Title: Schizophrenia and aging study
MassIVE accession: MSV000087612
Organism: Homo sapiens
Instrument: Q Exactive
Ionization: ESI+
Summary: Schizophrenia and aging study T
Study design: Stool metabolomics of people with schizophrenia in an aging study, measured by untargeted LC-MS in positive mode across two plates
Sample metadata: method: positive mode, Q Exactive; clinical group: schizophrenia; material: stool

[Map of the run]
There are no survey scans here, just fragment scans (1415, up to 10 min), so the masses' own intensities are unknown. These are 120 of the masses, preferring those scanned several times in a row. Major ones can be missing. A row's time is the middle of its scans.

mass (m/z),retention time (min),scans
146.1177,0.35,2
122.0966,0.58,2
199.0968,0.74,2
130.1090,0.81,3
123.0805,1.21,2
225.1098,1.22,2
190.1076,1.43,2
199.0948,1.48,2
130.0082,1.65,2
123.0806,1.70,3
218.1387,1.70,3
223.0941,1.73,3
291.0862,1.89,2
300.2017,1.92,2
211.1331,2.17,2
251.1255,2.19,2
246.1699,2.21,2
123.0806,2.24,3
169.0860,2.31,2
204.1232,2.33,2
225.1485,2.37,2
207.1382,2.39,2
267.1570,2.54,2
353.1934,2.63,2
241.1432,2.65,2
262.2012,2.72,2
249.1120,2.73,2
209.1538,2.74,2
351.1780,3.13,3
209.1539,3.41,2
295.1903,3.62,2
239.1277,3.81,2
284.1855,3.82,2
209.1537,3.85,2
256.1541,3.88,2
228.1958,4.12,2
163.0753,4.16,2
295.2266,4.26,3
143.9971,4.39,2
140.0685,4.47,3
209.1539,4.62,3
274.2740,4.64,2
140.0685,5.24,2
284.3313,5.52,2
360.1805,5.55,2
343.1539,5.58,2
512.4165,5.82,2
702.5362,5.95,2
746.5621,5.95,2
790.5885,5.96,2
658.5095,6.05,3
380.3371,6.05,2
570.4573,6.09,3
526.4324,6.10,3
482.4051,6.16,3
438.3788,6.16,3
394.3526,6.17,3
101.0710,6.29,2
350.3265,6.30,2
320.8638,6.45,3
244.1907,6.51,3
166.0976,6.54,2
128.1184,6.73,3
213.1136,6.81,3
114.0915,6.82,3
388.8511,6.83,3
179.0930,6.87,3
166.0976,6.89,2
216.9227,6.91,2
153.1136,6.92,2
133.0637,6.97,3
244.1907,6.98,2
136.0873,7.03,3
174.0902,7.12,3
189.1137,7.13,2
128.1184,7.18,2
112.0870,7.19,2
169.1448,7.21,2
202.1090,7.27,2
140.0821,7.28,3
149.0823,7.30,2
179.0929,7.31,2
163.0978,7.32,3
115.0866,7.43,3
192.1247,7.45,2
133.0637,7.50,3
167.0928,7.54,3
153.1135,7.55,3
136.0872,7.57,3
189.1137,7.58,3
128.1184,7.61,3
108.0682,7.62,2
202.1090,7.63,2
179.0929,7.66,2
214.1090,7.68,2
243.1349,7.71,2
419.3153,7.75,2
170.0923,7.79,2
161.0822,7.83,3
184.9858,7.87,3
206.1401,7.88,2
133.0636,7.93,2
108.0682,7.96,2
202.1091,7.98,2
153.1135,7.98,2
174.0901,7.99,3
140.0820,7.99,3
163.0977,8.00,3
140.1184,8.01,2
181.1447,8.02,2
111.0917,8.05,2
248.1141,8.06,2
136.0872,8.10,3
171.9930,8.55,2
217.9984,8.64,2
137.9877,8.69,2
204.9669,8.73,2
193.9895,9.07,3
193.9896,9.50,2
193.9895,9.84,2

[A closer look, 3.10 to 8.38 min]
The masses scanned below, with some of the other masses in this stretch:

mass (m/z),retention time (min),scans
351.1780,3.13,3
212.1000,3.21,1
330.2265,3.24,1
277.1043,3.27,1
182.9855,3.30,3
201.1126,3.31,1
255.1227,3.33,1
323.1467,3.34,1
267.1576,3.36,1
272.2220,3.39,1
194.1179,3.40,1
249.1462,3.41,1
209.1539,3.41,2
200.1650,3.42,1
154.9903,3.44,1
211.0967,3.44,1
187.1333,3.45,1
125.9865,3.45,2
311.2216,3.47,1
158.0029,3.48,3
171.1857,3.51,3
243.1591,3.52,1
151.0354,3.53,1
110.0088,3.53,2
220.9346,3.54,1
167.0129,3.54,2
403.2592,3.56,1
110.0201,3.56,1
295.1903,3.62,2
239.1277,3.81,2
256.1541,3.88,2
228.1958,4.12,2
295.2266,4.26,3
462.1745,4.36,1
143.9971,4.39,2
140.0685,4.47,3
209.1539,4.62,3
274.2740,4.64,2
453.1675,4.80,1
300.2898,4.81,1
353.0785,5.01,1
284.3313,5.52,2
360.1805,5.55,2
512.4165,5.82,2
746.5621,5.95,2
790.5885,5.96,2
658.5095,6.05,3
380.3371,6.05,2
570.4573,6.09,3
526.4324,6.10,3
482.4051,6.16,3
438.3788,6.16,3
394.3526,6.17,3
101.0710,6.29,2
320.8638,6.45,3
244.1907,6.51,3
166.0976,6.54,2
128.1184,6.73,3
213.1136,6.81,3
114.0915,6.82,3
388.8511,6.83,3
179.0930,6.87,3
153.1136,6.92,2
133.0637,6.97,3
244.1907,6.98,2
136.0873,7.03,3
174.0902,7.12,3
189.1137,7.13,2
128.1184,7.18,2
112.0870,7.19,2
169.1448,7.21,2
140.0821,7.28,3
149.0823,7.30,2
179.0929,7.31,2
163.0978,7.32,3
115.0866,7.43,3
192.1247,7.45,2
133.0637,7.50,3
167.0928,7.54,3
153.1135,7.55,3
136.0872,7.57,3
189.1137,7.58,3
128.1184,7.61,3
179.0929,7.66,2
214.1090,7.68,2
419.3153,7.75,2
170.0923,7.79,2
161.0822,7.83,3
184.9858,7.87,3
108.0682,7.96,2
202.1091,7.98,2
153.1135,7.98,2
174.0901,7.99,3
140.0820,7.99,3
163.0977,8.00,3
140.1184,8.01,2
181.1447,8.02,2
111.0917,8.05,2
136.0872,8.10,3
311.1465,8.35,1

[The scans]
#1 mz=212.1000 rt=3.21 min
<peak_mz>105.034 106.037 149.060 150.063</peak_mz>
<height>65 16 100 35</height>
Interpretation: Likely 2-(2-Hydroxyethoxy)ethyl benzoate, O=C(OCCOCCO)c1ccccc1 (C11H14O4, [M+H]+). What was isolated is the M+1 isotope of that ion.

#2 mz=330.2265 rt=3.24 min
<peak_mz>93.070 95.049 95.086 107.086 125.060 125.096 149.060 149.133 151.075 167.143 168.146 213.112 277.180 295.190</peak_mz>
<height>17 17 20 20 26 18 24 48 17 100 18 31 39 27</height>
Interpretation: Ion C17H32NO5+, likely [M+NH4]+ of C17H28O5; structure open.
Assigned peaks:
93.070 C7H9+
95.049 C6H7O+
95.086 C7H11+
107.086 C8H11+
125.060 C7H9O2+
125.096 C8H13O+
149.060 C9H9O2+
149.133 C11H17+
151.075 C9H11O2+
167.143 C11H19O+
213.112 C11H17O4+
277.180 C17H25O3+ loss of 2 H2O + NH3
295.190 C17H27O4+ loss of H2O + NH3

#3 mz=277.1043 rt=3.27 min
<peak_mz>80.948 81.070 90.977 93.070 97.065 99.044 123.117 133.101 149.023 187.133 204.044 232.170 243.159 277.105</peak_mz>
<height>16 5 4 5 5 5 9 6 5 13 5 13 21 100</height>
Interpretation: Composition C13H18NaO5+; not identified further. Another ion of the same compound would help confirm this.

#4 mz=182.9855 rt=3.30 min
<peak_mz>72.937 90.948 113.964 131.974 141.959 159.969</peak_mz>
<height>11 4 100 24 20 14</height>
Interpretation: Likely inorganic or metal-containing ion.

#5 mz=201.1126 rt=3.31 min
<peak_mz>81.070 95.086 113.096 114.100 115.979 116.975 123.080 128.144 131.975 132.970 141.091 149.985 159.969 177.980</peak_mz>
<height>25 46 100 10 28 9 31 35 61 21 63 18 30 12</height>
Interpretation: Ion formula probably C10H17O4+.
Assigned peaks:
81.070 C6H9+
95.086 C7H11+
113.096 C7H13O+ loss of C3H4O3
123.080 C8H11O+ loss of C2H6O3
141.091 C8H13O2+ loss of C2H4O2

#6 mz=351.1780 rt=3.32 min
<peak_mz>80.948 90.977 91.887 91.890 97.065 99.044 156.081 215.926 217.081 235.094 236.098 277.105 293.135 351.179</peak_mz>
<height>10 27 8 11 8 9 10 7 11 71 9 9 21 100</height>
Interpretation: Ion formula probably C17H28NaO6+.
Assigned peaks:
97.065 C6H9O+
99.044 C5H7O2+
235.094 C11H16NaO4+
277.105 C13H18NaO5+ loss of C4H10O
293.135 C14H22NaO5+ loss of C3H6O
351.179 C17H28NaO6+ precursor

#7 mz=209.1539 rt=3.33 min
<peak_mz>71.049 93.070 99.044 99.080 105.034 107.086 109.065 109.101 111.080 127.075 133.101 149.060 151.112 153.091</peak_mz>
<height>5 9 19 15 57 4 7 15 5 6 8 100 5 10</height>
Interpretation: Ion C13H21O2+, likely [M+H]+ of C13H20O2; structure open.
Assigned peaks:
71.049 C4H7O+
93.070 C7H9+
99.044 C5H7O2+
99.080 C6H11O+
105.034 C7H5O+
107.086 C8H11+
109.065 C7H9O+
109.101 C8H13+
111.080 C7H11O+ loss of C6H10O
127.075 C7H11O2+ loss of C6H10
133.101 C10H13+ loss of C3H8O2
151.112 C10H15O+ loss of C3H6O
153.091 C9H13O2+ loss of C4H8

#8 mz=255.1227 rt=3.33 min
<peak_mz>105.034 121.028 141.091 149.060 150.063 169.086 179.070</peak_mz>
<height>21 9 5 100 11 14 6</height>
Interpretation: [M+H]+ of C13H18O5; best candidate, uncertain: 2-[2-(2-hydroxyethoxy)ethoxy]ethyl benzoate, O=C(OCCOCCOCCO)c1ccccc1.
Structure candidates for C13H18O5 [M+H]+, most likely first:
2-[2-(2-hydroxyethoxy)ethoxy]ethyl benzoate, O=C(OCCOCCOCCO)c1ccccc1, p=61%
none of these, p=39%
Assigned peaks:
105.034 C7H5O+
121.028 C7H5O2+
141.091 C8H13O2+
149.060 C9H9O2+
169.086 C9H13O3+ loss of C4H6O2
179.070 C10H11O3+ loss of C3H8O2

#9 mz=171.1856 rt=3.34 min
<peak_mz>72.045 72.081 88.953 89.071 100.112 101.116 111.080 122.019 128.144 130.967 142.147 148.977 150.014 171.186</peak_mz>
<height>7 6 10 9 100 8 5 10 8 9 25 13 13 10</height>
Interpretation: Ion C10H23N2+, likely [M+H]+ of C10H22N2; structure open.
Structure candidates for C10H22N2 [M+H]+, most likely first:
N,N,N',N'-tetraethylethene-1,2-diamine, CCN(C=CN(CC)CC)CC, p=17%
none of these, p=83%
Assigned peaks:
72.081 C4H10N+ loss of C6H13N
100.112 C6H14N+ loss of C4H9N
128.144 C8H18N+ loss of C2H5N
171.186 C10H23N2+ precursor

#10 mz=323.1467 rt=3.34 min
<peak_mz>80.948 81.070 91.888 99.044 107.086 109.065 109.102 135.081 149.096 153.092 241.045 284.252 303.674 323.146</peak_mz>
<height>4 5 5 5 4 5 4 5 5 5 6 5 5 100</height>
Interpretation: Ion formula probably C15H24NaO6+. A better scan would help confirm this.

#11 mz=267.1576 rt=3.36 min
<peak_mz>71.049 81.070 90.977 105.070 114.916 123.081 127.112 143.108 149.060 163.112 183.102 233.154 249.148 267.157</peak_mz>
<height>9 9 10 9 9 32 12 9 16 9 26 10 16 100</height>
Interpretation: Losses from the precursor: H2O to 249.148. Fragments with one fitting formula: 163.112 C11H15O+, 127.112 C8H15O+, 123.081 C8H11O+, 105.070 C8H9+, 81.070 C6H9+, 71.049 C4H7O+.

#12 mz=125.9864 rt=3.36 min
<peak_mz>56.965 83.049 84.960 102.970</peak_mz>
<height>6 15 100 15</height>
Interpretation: Likely calcium adduct ion: CaC3H4NO2+.

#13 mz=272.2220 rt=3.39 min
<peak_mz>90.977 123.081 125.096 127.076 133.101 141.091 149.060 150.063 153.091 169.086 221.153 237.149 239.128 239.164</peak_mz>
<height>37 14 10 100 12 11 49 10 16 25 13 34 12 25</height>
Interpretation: Composition C15H30NO3+; not identified further.

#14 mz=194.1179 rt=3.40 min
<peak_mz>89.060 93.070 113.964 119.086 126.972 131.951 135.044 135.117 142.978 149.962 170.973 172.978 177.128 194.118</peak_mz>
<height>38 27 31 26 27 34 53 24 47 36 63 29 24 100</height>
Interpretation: Ion formula probably C11H16NO2+. A better scan would help confirm this. Some main peaks are unassigned, so the spectrum may be mixed.

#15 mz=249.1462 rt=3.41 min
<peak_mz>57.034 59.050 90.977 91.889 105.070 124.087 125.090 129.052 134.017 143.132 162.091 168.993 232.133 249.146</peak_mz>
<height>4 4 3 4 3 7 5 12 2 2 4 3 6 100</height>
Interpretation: Composition C13H22NaO3+; not identified further. Another ion of the same compound would help confirm this.

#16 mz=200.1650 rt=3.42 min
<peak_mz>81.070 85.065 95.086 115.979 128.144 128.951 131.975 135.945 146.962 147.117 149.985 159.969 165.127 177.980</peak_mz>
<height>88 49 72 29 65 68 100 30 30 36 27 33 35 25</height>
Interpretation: Composition C11H22NO2+; not identified further.
Assigned peaks:
81.070 C6H9+
85.065 C5H9O+
95.086 C7H11+
147.117 C11H15+ loss of 2 H2O + NH3
165.127 C11H17O+ loss of H2O + NH3

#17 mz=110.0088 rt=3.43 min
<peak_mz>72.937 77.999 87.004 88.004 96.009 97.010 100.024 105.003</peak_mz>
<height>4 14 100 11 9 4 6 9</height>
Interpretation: Likely magnesium adduct ion: MgC3H4NO2+.

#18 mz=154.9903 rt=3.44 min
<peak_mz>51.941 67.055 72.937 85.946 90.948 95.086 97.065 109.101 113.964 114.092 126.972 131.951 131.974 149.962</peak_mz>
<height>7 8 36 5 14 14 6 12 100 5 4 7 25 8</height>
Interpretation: Likely iron adduct ion: FeC4H7N2O+.

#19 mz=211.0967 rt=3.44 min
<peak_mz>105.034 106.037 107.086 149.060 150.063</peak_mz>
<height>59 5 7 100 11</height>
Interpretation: Likely 2-(2-Hydroxyethoxy)ethyl benzoate, O=C(OCCOCCO)c1ccccc1 (C11H14O4, [M+H]+).
Structure candidates for C11H14O4 [M+H]+, most likely first:
2-(2-Hydroxyethoxy)ethyl benzoate, O=C(OCCOCCO)c1ccccc1, p=73%
none of these, p=27%
Assigned peaks:
105.034 C7H5O+ benzoyl
107.086 C8H11+
149.060 C9H9O2+ loss of C2H6O2

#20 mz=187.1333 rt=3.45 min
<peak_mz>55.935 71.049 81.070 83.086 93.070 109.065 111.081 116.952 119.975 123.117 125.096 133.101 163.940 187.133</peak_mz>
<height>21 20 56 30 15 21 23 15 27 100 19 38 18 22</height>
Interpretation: Ion C10H19O3+, likely [M+H]+ of C10H18O3; structure open.
Assigned peaks:
71.049 C4H7O+
81.070 C6H9+
83.086 C6H11+
93.070 C7H9+
109.065 C7H9O+
111.081 C7H11O+ loss of C3H8O2
123.117 C9H15+ loss of CH2O2 + H2O
125.096 C8H13O+ loss of C2H6O2
133.101 C10H13+ loss of 3 H2O
187.133 C10H19O3+ precursor

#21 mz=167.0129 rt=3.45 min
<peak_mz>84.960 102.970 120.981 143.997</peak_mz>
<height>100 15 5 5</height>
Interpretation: Likely inorganic or metal-containing ion.

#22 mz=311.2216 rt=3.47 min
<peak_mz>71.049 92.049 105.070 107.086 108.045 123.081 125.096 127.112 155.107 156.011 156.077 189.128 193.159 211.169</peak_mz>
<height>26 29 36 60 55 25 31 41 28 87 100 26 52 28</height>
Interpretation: Ion formula probably C18H31O4+.
Assigned peaks:
71.049 C4H7O+
105.070 C8H9+
107.086 C8H11+
123.081 C8H11O+
125.096 C8H13O+
127.112 C8H15O+
155.107 C9H15O2+
193.159 C13H21O+
211.169 C13H23O2+

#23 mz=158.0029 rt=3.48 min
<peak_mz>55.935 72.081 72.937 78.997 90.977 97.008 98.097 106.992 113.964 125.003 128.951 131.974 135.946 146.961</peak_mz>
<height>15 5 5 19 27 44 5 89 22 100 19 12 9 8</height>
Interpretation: Not annotated.

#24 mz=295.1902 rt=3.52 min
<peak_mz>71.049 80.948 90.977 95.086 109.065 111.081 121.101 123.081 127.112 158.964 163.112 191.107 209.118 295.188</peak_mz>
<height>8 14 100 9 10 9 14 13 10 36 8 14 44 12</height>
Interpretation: Ion formula probably C17H27O4+. Some main peaks are unassigned, so the spectrum may be mixed.

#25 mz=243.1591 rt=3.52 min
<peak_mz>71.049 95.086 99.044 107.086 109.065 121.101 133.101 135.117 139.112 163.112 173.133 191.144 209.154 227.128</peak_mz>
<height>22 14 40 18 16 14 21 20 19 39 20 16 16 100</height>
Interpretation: Ion C13H23O4+, likely [M+H]+ of C13H22O4; structure open.
Assigned peaks:
71.049 C4H7O+
95.086 C7H11+
99.044 C5H7O2+
107.086 C8H11+
109.065 C7H9O+
121.101 C9H13+
133.101 C10H13+
135.117 C10H15+
139.112 C9H15O+
163.112 C11H15O+
227.128 C12H19O4+ loss of CH4

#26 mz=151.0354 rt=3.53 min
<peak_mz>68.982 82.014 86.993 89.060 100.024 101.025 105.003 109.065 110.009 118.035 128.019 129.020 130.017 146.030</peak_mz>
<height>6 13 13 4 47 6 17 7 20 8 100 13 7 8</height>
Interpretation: Likely magnesium adduct ion: MgC5H7N2O2+.

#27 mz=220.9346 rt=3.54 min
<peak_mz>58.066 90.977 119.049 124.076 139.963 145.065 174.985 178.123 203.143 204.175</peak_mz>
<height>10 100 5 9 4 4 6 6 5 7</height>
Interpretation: Likely inorganic or metal-containing ion.

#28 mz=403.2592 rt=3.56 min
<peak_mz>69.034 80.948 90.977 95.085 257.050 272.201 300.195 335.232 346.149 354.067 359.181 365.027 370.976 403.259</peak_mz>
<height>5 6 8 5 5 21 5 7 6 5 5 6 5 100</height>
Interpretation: Ion formula probably C23H35N2O4+.

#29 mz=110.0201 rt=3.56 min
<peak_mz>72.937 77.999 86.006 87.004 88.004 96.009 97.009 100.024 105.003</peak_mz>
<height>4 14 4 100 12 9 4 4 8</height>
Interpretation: Likely inorganic or metal-containing ion. A better scan would help confirm this.

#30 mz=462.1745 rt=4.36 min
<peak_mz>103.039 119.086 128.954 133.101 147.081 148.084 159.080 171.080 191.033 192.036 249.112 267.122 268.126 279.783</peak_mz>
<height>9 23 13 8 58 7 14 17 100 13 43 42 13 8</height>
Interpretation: C24H25FO5S, [M+NH4]+: Canagliflozin or an isomer (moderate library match). Cc1ccc(C2OC(CO)C(O)C(O)C2O)cc1Cc1ccc(-c2ccc(F)cc2)s1.
Assigned peaks:
103.039 C4H7O3+
119.086 C9H11+
147.081 C10H11O+
171.080 C12H11O+
191.033 C11H8FS+
249.112 C14H17O4+

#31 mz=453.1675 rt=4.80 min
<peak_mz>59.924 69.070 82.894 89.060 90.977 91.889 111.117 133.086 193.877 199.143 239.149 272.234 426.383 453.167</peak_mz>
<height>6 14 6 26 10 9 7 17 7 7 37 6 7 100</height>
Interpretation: Ion formula probably C24H30KO6+. A better scan would help confirm this.
Assigned peaks:
69.070 C5H9+
111.117 C8H15+
239.149 C10H23O6+
453.167 C24H30KO6+ precursor

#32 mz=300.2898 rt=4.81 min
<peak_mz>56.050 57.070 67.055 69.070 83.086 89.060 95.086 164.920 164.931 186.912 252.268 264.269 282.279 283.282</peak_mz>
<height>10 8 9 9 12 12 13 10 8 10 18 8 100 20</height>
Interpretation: Ion C18H38NO2+, likely [M+H]+ of C18H37NO2; structure open.
Assigned peaks:
56.050 C3H6N+
57.070 C4H9+
67.055 C5H7+
69.070 C5H9+
83.086 C6H11+
95.086 C7H11+
252.268 C17H34N+ loss of CH4O2
264.269 C18H34N+ loss of 2 H2O
282.279 C18H36NO+ loss of H2O

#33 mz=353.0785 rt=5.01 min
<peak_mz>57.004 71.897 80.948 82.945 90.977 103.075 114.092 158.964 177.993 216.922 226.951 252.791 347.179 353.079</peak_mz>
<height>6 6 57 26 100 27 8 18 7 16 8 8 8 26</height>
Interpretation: Composition C18H18KO5+; not identified further. Another ion of the same compound would help confirm this. Some main peaks are unassigned, so the spectrum may be mixed.

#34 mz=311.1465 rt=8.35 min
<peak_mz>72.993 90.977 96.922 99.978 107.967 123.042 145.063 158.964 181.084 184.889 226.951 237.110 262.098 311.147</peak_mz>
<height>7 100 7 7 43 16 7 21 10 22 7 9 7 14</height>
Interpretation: Ion formula probably C14H24NaO6+. This spectrum alone may not be enough to confirm it. Some main peaks are unassigned, so the spectrum may be mixed.

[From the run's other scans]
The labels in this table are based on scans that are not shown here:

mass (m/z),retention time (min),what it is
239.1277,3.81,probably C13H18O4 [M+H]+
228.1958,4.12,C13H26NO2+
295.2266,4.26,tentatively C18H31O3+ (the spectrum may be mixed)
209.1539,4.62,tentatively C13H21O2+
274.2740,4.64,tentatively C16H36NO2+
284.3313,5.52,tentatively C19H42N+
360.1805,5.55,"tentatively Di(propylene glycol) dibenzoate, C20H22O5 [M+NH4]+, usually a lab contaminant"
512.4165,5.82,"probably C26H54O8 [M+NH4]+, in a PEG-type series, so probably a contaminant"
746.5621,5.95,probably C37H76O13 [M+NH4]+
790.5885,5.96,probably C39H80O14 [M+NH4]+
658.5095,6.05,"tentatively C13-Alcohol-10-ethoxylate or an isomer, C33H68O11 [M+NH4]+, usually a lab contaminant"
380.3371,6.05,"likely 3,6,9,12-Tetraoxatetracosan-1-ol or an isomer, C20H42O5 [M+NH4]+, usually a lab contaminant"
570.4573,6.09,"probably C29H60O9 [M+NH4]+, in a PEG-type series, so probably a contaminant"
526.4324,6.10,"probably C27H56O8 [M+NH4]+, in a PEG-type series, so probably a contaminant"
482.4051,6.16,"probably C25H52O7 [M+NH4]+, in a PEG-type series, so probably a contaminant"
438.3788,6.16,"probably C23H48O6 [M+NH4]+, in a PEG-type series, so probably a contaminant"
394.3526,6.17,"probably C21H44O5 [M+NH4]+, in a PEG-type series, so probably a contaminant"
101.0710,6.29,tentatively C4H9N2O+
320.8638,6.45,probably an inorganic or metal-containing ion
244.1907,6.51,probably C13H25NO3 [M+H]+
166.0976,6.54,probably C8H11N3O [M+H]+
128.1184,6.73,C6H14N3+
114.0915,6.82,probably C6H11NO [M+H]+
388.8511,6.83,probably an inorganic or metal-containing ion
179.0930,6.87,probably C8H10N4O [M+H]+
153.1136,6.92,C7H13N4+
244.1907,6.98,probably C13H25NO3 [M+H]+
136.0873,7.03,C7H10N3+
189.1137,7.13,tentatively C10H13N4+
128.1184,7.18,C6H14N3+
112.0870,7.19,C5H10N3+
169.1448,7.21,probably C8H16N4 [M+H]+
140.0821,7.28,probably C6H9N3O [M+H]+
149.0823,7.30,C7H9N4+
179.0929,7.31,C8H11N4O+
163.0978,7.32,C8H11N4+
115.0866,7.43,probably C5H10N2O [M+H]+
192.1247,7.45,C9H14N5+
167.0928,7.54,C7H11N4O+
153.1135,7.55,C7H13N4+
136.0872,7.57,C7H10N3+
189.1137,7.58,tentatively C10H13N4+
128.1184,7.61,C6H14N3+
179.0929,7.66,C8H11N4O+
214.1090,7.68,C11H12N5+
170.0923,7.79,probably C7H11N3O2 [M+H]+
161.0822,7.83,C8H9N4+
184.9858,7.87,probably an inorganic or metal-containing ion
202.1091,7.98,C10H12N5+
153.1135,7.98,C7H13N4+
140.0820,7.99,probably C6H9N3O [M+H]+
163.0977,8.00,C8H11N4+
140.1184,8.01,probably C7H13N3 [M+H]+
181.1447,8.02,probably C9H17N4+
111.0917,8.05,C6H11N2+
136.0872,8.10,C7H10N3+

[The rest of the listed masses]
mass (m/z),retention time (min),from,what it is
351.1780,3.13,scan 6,tentatively C17H28NaO6+
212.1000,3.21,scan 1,perhaps an isotope peak of C11H15O4+
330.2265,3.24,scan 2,probably C17H28O5 [M+NH4]+
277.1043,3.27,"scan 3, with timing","probably [M+Na]+ of the molecule that gives 255.1227 (tentatively 2-[2-(2-hydroxyethoxy)ethoxy]ethyl benzoate), usually a lab contaminant"
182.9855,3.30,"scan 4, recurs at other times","probably an inorganic or metal-containing ion (perhaps background, or a peak's tail)"
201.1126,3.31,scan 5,tentatively C10H17O4+
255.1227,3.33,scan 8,"tentatively 2-[2-(2-hydroxyethoxy)ethoxy]ethyl benzoate, C13H18O5 [M+H]+, usually a lab contaminant"
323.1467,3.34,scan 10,tentatively C15H24NaO6+
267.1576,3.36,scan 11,not assigned
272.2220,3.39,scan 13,probably C15H30NO3+
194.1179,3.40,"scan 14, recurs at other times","tentatively C11H16NO2+ (the spectrum may be mixed) (perhaps background, or a peak's tail)"
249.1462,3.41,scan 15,probably C13H22NaO3+
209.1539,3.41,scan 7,probably C13H20O2 [M+H]+
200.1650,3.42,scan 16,C11H22NO2+
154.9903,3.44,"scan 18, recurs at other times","probably an iron adduct ion (perhaps background, or a peak's tail)"
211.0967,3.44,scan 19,"likely 2-(2-Hydroxyethoxy)ethyl benzoate, C11H14O4 [M+H]+, usually a lab contaminant"
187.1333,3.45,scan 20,probably C10H18O3 [M+H]+
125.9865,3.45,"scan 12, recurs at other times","probably a calcium adduct ion (perhaps background, or a peak's tail)"
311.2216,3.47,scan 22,tentatively C18H31O4+
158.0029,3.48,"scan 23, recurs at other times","not assigned (perhaps background, or a peak's tail)"
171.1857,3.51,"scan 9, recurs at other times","probably C10H22N2 [M+H]+ (perhaps background, or a peak's tail)"
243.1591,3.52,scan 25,probably C13H22O4 [M+H]+
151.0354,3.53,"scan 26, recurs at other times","probably a magnesium adduct ion (perhaps background, or a peak's tail)"
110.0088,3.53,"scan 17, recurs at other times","probably a magnesium adduct ion (perhaps background, or a peak's tail)"
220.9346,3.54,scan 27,probably an inorganic or metal-containing ion
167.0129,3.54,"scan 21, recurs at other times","probably an inorganic or metal-containing ion (perhaps background, or a peak's tail)"
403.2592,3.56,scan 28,tentatively C23H35N2O4+
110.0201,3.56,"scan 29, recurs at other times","probably an inorganic or metal-containing ion (perhaps background, or a peak's tail)"
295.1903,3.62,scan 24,tentatively C17H27O4+ (the spectrum may be mixed)
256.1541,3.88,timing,probably [M+NH4]+ of the molecule that gives 239.1277 (C13H18O4)
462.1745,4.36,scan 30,"tentatively Canagliflozin or an isomer, C24H25FO5S [M+NH4]+"
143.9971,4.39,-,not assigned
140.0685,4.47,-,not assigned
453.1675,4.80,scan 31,tentatively C24H30KO6+
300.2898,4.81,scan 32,probably C18H37NO2 [M+H]+
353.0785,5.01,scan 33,probably C18H18KO5+ (the spectrum may be mixed)
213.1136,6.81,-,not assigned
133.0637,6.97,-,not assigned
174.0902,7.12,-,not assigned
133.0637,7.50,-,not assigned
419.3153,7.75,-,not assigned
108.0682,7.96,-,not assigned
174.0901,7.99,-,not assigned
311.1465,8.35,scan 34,tentatively C14H24NaO6+ (the spectrum may be mixed)

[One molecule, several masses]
- At 3.33 min, 2 masses probably come from one molecule, tentatively 2-[2-(2-hydroxyethoxy)ethoxy]ethyl benzoate (C13H18O5), usually a lab contaminant: 255.1227 [M+H]+ and 277.1043 [M+Na]+.
- At 3.81 min, 2 masses probably come from one molecule, C13H18O4: 239.1277 [M+H]+ and 256.1541 [M+NH4]+.